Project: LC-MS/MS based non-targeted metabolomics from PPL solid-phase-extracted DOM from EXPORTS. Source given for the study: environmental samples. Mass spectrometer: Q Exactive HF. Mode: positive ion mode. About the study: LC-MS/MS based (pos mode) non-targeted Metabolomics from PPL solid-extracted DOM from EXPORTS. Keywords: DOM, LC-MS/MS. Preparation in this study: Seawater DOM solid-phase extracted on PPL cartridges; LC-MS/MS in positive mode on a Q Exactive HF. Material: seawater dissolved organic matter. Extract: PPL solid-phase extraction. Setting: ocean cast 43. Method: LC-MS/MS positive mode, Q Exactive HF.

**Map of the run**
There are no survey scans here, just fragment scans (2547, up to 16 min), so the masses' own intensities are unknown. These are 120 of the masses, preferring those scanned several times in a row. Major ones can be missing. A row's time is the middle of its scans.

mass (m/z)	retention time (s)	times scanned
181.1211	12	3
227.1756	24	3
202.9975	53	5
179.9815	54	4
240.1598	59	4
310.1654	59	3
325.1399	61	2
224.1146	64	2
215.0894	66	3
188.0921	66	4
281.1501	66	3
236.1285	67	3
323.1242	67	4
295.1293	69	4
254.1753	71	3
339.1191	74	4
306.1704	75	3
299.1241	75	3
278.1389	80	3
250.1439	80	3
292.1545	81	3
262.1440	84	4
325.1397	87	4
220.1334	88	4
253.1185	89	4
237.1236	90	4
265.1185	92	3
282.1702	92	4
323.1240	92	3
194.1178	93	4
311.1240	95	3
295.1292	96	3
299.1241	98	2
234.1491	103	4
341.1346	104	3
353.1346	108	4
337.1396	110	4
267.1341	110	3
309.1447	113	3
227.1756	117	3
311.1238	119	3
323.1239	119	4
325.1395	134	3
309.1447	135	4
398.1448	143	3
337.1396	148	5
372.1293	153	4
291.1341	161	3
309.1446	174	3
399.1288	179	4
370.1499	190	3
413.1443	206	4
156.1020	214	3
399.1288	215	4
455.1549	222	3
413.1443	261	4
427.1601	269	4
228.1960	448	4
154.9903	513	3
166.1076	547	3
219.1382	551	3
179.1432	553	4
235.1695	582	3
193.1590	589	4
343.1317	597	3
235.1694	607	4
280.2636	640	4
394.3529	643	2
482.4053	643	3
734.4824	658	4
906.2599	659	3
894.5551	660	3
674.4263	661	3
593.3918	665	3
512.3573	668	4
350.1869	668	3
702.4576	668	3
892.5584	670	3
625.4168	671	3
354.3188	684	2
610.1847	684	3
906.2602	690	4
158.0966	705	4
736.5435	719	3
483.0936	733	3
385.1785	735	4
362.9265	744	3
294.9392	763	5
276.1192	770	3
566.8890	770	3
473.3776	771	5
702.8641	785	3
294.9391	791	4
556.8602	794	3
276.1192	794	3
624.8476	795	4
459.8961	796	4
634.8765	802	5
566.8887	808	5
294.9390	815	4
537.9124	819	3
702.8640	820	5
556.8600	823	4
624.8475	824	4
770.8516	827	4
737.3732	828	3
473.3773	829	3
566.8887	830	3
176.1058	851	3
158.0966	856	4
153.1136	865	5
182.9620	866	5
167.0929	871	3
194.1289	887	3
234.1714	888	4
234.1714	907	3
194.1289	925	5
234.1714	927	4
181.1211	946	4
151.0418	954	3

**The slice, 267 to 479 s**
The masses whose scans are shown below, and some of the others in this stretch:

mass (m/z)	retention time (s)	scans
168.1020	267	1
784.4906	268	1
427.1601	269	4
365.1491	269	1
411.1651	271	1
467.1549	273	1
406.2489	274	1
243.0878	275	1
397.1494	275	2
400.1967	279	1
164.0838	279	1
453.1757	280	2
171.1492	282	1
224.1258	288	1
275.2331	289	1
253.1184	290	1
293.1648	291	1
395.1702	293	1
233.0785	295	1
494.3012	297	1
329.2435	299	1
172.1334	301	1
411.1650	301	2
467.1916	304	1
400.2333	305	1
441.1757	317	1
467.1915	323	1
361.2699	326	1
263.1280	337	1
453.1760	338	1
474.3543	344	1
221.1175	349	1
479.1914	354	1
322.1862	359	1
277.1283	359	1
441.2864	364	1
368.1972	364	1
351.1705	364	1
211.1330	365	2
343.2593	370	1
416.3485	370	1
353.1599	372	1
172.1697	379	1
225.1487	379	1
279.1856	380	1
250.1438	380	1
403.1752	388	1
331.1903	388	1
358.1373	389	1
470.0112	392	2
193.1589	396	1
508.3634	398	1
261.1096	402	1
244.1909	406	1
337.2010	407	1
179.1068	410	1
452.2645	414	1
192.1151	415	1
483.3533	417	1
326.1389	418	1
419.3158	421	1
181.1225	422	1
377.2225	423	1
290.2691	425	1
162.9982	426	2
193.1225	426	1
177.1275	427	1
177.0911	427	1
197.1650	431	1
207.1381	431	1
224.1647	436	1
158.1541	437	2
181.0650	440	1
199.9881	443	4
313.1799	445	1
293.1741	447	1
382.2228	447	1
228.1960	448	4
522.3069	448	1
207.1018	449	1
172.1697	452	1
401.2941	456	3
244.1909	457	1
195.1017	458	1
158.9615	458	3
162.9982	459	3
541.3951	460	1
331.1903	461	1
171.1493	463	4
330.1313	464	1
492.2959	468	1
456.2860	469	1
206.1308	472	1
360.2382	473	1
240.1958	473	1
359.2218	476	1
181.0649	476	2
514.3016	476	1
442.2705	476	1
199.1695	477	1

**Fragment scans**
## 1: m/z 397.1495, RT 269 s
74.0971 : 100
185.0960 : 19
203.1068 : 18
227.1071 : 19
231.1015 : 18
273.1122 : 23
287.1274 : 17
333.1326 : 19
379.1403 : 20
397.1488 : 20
Likely formula C19H24O9 ([M+H]+, ion C19H25O9+). (p = 0.89)

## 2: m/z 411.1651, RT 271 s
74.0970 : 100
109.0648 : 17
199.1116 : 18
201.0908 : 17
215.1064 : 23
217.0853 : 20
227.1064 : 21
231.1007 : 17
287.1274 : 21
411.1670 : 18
Tentative composition C20H27O9+. (p = 0.79)

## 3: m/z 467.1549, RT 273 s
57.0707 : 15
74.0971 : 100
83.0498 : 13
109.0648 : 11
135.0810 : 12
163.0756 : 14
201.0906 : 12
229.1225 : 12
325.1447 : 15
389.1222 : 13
By mass alone: 135.0810 C9H11O+, 109.0648 C7H9O+, 83.0498 C5H7O+, 74.0971 C4H12N+.

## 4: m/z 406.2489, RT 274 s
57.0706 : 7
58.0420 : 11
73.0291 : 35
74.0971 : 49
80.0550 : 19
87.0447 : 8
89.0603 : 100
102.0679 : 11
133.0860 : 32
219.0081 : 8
By mass alone: 133.0860 C6H13O3+, 89.0603 C4H9O2+, 87.0447 C4H7O2+, 74.0971 C4H12N+, 73.0291 C3H5O2+.

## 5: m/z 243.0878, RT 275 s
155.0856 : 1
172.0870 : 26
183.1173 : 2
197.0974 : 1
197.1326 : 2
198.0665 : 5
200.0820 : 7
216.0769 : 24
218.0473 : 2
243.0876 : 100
[M+H]+ of C12H10N4O2; best candidate, uncertain: lumichrome, Cc1cc2nc3[nH]c(=O)[nH]c(=O)c3nc2cc1C. (p = 0.67).
Possible structures for C12H10N4O2 [M+H]+ (probability): lumichrome, Cc1cc2nc3[nH]c(=O)[nH]c(=O)c3nc2cc1C: 67%; 8,9-dimethyl-1H-pyrimido[5,4-c]cinnoline-2,4-dione, Cc1cc2nnc3c(=O)[nH]c(=O)[nH]c3c2cc1C: 7%; other: 26%

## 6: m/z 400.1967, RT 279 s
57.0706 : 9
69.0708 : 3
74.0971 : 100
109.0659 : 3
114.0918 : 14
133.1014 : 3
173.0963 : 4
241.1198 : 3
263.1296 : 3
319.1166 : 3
Tentative composition C19H30NO8+. (p = 0.85)

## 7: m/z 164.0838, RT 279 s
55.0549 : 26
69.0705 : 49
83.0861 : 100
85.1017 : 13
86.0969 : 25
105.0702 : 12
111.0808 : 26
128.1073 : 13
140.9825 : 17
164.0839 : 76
Precursor loses HCl to 128.1073. By mass alone: 128.1073 C7H14NO+, 111.0808 C7H11O+, 86.0969 C5H12N+, 83.0861 C6H11+, 69.0705 C5H9+.

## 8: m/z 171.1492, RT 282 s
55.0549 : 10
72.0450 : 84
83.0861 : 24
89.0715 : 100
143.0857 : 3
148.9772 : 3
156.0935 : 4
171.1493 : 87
Likely formula C9H18N2O ([M+H]+, ion C9H19N2O+). (p = 0.90).
Possible structures for C9H18N2O [M+H]+ (probability): 3-Cyclohexyl-1,1-dimethylurea, CN(C)C(=O)NC1CCCCC1: 14%; other: 86%

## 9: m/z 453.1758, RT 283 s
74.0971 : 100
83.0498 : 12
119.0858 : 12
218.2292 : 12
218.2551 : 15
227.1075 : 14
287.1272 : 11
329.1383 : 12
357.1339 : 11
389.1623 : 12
Tentative composition C22H29O10+. A better scan would help confirm this.

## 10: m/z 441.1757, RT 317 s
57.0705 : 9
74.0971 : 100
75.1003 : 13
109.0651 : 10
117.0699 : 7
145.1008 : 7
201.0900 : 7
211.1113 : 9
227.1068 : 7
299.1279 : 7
Tentative composition C21H29O10+. This ion alone may not settle the call. Much of the strong signal is not assigned to this ion.

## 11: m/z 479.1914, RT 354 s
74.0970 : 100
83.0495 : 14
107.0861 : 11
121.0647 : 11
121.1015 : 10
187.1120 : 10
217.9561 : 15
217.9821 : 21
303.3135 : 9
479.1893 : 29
By mass alone: 121.1015 C9H13+, 107.0861 C8H11+, 83.0495 C5H7O+, 74.0970 C4H12N+.

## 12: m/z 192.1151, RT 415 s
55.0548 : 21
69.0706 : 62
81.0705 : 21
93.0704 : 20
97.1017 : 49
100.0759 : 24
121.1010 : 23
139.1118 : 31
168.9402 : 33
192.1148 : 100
By mass alone: 139.1118 C9H15O+, 100.0759 C5H10NO+, 97.1017 C7H13+, 81.0705 C6H9+, 55.0548 C4H7+.

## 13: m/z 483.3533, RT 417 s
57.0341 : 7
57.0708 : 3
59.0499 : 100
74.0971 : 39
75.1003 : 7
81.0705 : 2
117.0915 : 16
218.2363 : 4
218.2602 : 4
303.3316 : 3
[M+H]+ of C24H50O9; probably PPG (8), CC(O)COC(C)COC(C)COC(C)COC(C)COC(C)COC(C)COC(C)CO or a near isomer. (p = 0.78). Likely class: Organooxygen compounds.
Possible structures for C24H50O9 [M+H]+ (probability): PPG (8), CC(O)COC(C)COC(C)COC(C)COC(C)COC(C)COC(C)COC(C)CO: 42%; CC(O)COC(C)COC(C)COC(C)COCC(C)OCC(C)OCC(C)OCC(C)O: 6%; other: 52%

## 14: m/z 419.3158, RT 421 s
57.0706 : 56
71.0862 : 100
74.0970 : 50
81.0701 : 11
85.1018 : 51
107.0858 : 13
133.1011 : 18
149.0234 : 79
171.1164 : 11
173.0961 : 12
Peaks explained: 149.0234 C8H5O3+, 133.1011 C10H13+, 107.0858 C8H11+, 85.1018 C6H13+, 71.0862 C5H11+, 57.0706 C4H9+. Likely formula C26H42O4 ([M+H]+, ion C26H43O4+). (p = 1.00)

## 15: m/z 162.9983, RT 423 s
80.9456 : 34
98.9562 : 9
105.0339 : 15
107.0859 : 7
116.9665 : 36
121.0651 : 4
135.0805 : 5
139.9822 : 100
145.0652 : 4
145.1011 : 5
Likely inorganic or metal-containing ion. A better scan would help confirm this. (p = 0.78)

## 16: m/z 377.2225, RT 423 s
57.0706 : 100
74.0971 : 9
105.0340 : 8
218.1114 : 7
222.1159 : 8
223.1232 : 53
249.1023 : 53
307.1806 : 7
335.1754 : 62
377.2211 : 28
Peaks explained: 249.1023 C16H13N2O+, 223.1232 C15H15N2+, 74.0971 C4H12N+, 57.0706 C4H9+. Tentative composition C24H29N2O2+. (p = 0.87)

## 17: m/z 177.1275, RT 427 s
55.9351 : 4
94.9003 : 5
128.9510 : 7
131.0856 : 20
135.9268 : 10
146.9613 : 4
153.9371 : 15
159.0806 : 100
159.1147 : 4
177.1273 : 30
Likely formula C12H16O ([M+H]+, ion C12H17O+). Much of the strong signal is not assigned to this ion.

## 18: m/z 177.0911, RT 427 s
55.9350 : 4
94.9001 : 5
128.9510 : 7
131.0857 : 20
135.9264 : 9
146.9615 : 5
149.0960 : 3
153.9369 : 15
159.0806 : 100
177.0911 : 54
Likely formula C11H12O2 ([M+H]+, ion C11H13O2+). (p = 0.85)

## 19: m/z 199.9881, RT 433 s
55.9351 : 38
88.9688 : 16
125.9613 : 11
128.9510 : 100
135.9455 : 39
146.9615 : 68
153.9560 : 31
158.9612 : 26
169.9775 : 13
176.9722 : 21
Likely inorganic or metal-containing ion. (p = 0.80)

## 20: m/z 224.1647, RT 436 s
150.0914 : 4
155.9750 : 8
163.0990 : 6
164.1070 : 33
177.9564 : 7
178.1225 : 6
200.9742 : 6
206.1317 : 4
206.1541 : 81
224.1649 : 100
Likely formula C13H21NO2 ([M+H]+, ion C13H22NO2+). (p = 0.85)

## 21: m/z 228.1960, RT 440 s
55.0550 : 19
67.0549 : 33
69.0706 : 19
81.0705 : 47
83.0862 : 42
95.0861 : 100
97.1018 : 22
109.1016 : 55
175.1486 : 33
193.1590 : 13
Fragment formulas: 109.1016 C8H13+, 95.0861 C7H11+, 81.0705 C6H9+. Composition C13H26NO2+; not identified further. (p = 1.00)

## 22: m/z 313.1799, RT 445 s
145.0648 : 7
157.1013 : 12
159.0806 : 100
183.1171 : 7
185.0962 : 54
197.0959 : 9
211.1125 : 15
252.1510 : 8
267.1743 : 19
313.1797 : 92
Likely formula C20H24O3 ([M+H]+, ion C20H25O3+). (p = 0.80).
Possible structures (probability): C=C(C)c1ccc2c(c1)C(=O)CC1C(C)(C(=O)O)CCCC21C as [M+H]+ (in silico): 9%; 15-Hydroxy-7-oxodehydroabietic acid, CC(C)(O)c1ccc2c(c1)C(=O)CC1C(C)(C(=O)O)CCCC21C as [M+H-H2O]+: 8%; other: 83%

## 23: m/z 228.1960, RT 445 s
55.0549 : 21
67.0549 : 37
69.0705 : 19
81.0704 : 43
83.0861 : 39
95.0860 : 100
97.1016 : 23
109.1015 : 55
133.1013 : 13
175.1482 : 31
Composition C13H26NO2+; not identified further. (p = 1.00) Likely class: Fatty Acyls.

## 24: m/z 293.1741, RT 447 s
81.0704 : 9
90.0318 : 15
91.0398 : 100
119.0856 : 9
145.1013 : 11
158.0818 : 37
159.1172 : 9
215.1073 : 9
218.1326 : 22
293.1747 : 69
Tentative formulas, best first: C16H22N4Na+ 0.70. The first would be C16H22N4 as [M+Na]+. Assuming C16H22N4Na+: fragment formulas: 145.1013 C11H13+, 119.0856 C9H11+, 90.0318 C4H5NNa+.

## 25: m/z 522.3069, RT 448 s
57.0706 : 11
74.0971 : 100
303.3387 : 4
Fragment formulas: 74.0971 C4H12N+, 57.0706 C4H9+. Tentative composition C28H44NO8+. (p = 0.56)

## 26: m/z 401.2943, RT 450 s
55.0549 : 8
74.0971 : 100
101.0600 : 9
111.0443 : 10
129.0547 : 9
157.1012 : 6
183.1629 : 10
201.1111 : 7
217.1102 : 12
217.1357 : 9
By mass alone: 129.0547 C6H9O3+, 111.0443 C6H7O2+, 101.0600 C5H9O2+, 74.0971 C4H12N+, 55.0549 C4H7+.

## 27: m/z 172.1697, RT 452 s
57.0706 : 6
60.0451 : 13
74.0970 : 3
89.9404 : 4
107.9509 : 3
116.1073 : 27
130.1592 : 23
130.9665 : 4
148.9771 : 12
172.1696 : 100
[M+H]+ of C10H21NO; best candidate, uncertain: N,N-Dibutylacetamide, CCCCN(CCCC)C(C)=O. (p = 0.67).
Possible structures for C10H21NO [M+H]+ (probability): N,N-Dibutylacetamide, CCCCN(CCCC)C(C)=O: 67%; other: 33%

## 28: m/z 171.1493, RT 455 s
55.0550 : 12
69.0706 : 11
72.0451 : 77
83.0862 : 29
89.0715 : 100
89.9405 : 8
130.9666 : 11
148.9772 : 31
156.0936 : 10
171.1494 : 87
Fragment formulas: 89.0715 C3H9N2O+, 83.0862 C6H11+, 72.0451 C3H6NO+, 55.0550 C4H7+. Likely formula C9H18N2O ([M+H]+, ion C9H19N2O+). (p = 0.88).
Possible structures for C9H18N2O [M+H]+ (probability): 3-Cyclohexyl-1,1-dimethylurea, CN(C)C(=O)NC1CCCCC1: 49%; other: 51%

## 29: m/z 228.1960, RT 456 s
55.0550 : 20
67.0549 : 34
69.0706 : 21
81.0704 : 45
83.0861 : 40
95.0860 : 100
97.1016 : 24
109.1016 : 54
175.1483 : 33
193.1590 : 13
Composition C13H26NO2+; not identified further. (p = 1.00) Likely class: Fatty Acyls.

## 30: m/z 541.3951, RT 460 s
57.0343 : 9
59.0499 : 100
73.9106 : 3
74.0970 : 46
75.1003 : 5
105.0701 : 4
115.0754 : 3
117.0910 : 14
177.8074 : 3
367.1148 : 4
Fragments: 117.0910 C6H13O2+, 59.0499 C3H7O+, 57.0343 C3H5O+. [M+H]+ of C27H56O10, probably PPG (9), CC(O)COC(C)COC(C)COC(C)COC(C)COC(C)COC(C)COC(C)COC(C)CO. (p = 0.72). Likely class: Organooxygen compounds.
Possible structures for C27H56O10 [M+H]+ (probability): PPG (9), CC(O)COC(C)COC(C)COC(C)COC(C)COC(C)COC(C)COC(C)COC(C)CO: 72%; other: 28%

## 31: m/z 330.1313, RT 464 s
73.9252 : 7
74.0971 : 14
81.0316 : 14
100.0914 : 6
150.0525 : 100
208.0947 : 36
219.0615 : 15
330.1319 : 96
Fragment formulas: 208.0947 C9H15NNaO3+, 150.0525 C6H9NNaO2+, 81.0316 C3H6NaO+, 74.0971 C4H12N+. Tentative composition C16H21NNaO5+. (p = 0.68)

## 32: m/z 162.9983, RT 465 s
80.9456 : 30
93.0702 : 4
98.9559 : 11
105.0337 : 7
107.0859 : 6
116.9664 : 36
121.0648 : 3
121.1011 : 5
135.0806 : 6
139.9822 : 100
Likely inorganic or metal-containing ion. A better scan would help confirm this. (p = 0.78)

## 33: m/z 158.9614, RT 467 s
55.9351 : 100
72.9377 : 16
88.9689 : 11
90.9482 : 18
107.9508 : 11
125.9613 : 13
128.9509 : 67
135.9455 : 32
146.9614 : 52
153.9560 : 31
Likely salt cluster ion. (p = 0.80)

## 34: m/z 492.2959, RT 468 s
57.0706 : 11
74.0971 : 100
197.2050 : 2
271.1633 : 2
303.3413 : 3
Tentative formulas, best first: C27H42NO7+ 0.48. By mass alone: 74.0971 C4H12N+.

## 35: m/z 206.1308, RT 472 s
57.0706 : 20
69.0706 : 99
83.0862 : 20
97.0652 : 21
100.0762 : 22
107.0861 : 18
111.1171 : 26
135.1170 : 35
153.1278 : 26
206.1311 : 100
By mass alone: 153.1278 C10H17O+, 135.1170 C10H15+, 111.1171 C8H15+, 100.0762 C5H10NO+, 69.0706 C5H9+.

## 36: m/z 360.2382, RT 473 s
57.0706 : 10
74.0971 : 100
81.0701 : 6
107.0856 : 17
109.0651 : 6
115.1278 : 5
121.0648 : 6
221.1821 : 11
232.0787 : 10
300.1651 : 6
Tentative composition C18H34NO6+. (p = 0.86)

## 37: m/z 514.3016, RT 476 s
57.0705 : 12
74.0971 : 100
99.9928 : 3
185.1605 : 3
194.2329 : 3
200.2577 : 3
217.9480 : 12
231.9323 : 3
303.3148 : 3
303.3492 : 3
Tentative composition C26H44NO9+. This ion alone may not settle the call. (p = 0.52)

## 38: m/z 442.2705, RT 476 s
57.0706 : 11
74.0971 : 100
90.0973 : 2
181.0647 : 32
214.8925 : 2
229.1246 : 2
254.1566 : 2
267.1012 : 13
Tentative formulas, best first: C25H36N3O4+ 0.50. By mass alone: 74.0971 C4H12N+.

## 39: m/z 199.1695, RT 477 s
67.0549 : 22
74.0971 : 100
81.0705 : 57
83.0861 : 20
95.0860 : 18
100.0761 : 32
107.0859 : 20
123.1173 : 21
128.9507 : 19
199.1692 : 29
Composition C12H23O2+; not identified further. (p = 1.00)

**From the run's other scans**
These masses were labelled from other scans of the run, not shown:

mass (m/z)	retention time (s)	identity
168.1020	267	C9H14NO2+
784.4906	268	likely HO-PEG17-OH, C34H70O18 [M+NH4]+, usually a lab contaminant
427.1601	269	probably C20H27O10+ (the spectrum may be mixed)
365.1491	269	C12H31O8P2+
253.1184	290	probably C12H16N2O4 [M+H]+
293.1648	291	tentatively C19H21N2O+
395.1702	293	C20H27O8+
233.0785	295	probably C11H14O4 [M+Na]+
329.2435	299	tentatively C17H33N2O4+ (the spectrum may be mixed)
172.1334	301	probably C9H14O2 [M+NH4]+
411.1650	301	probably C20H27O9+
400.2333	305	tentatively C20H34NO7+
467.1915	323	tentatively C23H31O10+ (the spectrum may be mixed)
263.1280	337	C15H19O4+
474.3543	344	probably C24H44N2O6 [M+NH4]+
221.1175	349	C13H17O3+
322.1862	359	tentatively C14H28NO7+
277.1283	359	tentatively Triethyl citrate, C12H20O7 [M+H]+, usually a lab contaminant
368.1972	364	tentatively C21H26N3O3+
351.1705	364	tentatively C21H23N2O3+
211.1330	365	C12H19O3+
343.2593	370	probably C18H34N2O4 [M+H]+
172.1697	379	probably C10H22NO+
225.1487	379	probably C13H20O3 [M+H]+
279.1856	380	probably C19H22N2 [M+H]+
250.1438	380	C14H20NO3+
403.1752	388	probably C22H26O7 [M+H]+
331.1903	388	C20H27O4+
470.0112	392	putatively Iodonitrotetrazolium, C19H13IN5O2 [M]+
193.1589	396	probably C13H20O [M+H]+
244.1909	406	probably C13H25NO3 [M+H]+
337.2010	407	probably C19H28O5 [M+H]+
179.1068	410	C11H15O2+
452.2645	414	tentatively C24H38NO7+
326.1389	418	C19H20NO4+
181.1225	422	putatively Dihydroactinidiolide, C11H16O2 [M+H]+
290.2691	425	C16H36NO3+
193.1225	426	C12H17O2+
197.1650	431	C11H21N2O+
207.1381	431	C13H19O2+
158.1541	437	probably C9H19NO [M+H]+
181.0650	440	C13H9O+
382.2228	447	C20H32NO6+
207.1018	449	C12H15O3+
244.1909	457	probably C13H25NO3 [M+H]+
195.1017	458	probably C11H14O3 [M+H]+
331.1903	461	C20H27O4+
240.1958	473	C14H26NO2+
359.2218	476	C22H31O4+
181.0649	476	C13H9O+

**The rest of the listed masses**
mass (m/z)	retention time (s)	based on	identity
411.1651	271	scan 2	tentatively C20H27O9+
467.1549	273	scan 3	unknown
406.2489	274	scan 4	unknown
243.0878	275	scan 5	tentatively lumichrome, C12H10N4O2 [M+H]+
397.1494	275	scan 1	probably C19H24O9 [M+H]+
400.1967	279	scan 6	tentatively C19H30NO8+
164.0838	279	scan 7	unknown
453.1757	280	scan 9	tentatively C22H29O10+
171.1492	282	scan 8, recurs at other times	probably C9H18N2O [M+H]+ (perhaps background, or a peak's tail)
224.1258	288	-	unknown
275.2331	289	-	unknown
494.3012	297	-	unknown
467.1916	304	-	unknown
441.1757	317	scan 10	tentatively C21H29O10+ (the spectrum may be mixed)
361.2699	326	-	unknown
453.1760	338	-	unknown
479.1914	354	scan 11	unknown
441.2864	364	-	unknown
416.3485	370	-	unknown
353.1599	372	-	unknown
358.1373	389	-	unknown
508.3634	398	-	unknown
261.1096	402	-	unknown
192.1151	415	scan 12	unknown
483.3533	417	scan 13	likely PPG (8) or an isomer, C24H50O9 [M+H]+, usually a lab contaminant
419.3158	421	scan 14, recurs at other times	probably C26H42O4 [M+H]+ (perhaps background, or a peak's tail)
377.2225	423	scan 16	tentatively C24H29N2O2+
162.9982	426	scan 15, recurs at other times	probably an inorganic or metal-containing ion (perhaps background, or a peak's tail)
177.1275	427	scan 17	probably C12H16O [M+H]+ (the spectrum may be mixed)
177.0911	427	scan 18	probably C11H12O2 [M+H]+
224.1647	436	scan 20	probably C13H21NO2 [M+H]+
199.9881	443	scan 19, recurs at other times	probably an inorganic or metal-containing ion (perhaps background, or a peak's tail)
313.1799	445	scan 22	probably C20H24O3 [M+H]+
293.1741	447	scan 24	unknown
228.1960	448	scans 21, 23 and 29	C13H26NO2+
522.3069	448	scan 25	tentatively C28H44NO8+
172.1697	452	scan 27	tentatively N,N-Dibutylacetamide, C10H21NO [M+H]+, usually a lab contaminant
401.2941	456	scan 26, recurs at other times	unknown (perhaps background, or a peak's tail)
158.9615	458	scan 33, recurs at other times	probably a salt cluster ion (perhaps background, or a peak's tail)
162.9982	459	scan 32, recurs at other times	probably an inorganic or metal-containing ion (perhaps background, or a peak's tail)
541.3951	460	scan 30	likely PPG (9), C27H56O10 [M+H]+, usually a lab contaminant
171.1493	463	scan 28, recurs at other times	probably C9H18N2O [M+H]+ (perhaps background, or a peak's tail)
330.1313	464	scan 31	tentatively C16H21NNaO5+
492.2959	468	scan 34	unknown
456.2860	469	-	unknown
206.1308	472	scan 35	unknown
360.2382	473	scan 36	tentatively C18H34NO6+
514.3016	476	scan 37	tentatively C26H44NO9+
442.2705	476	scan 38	unknown
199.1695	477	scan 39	C12H23O2+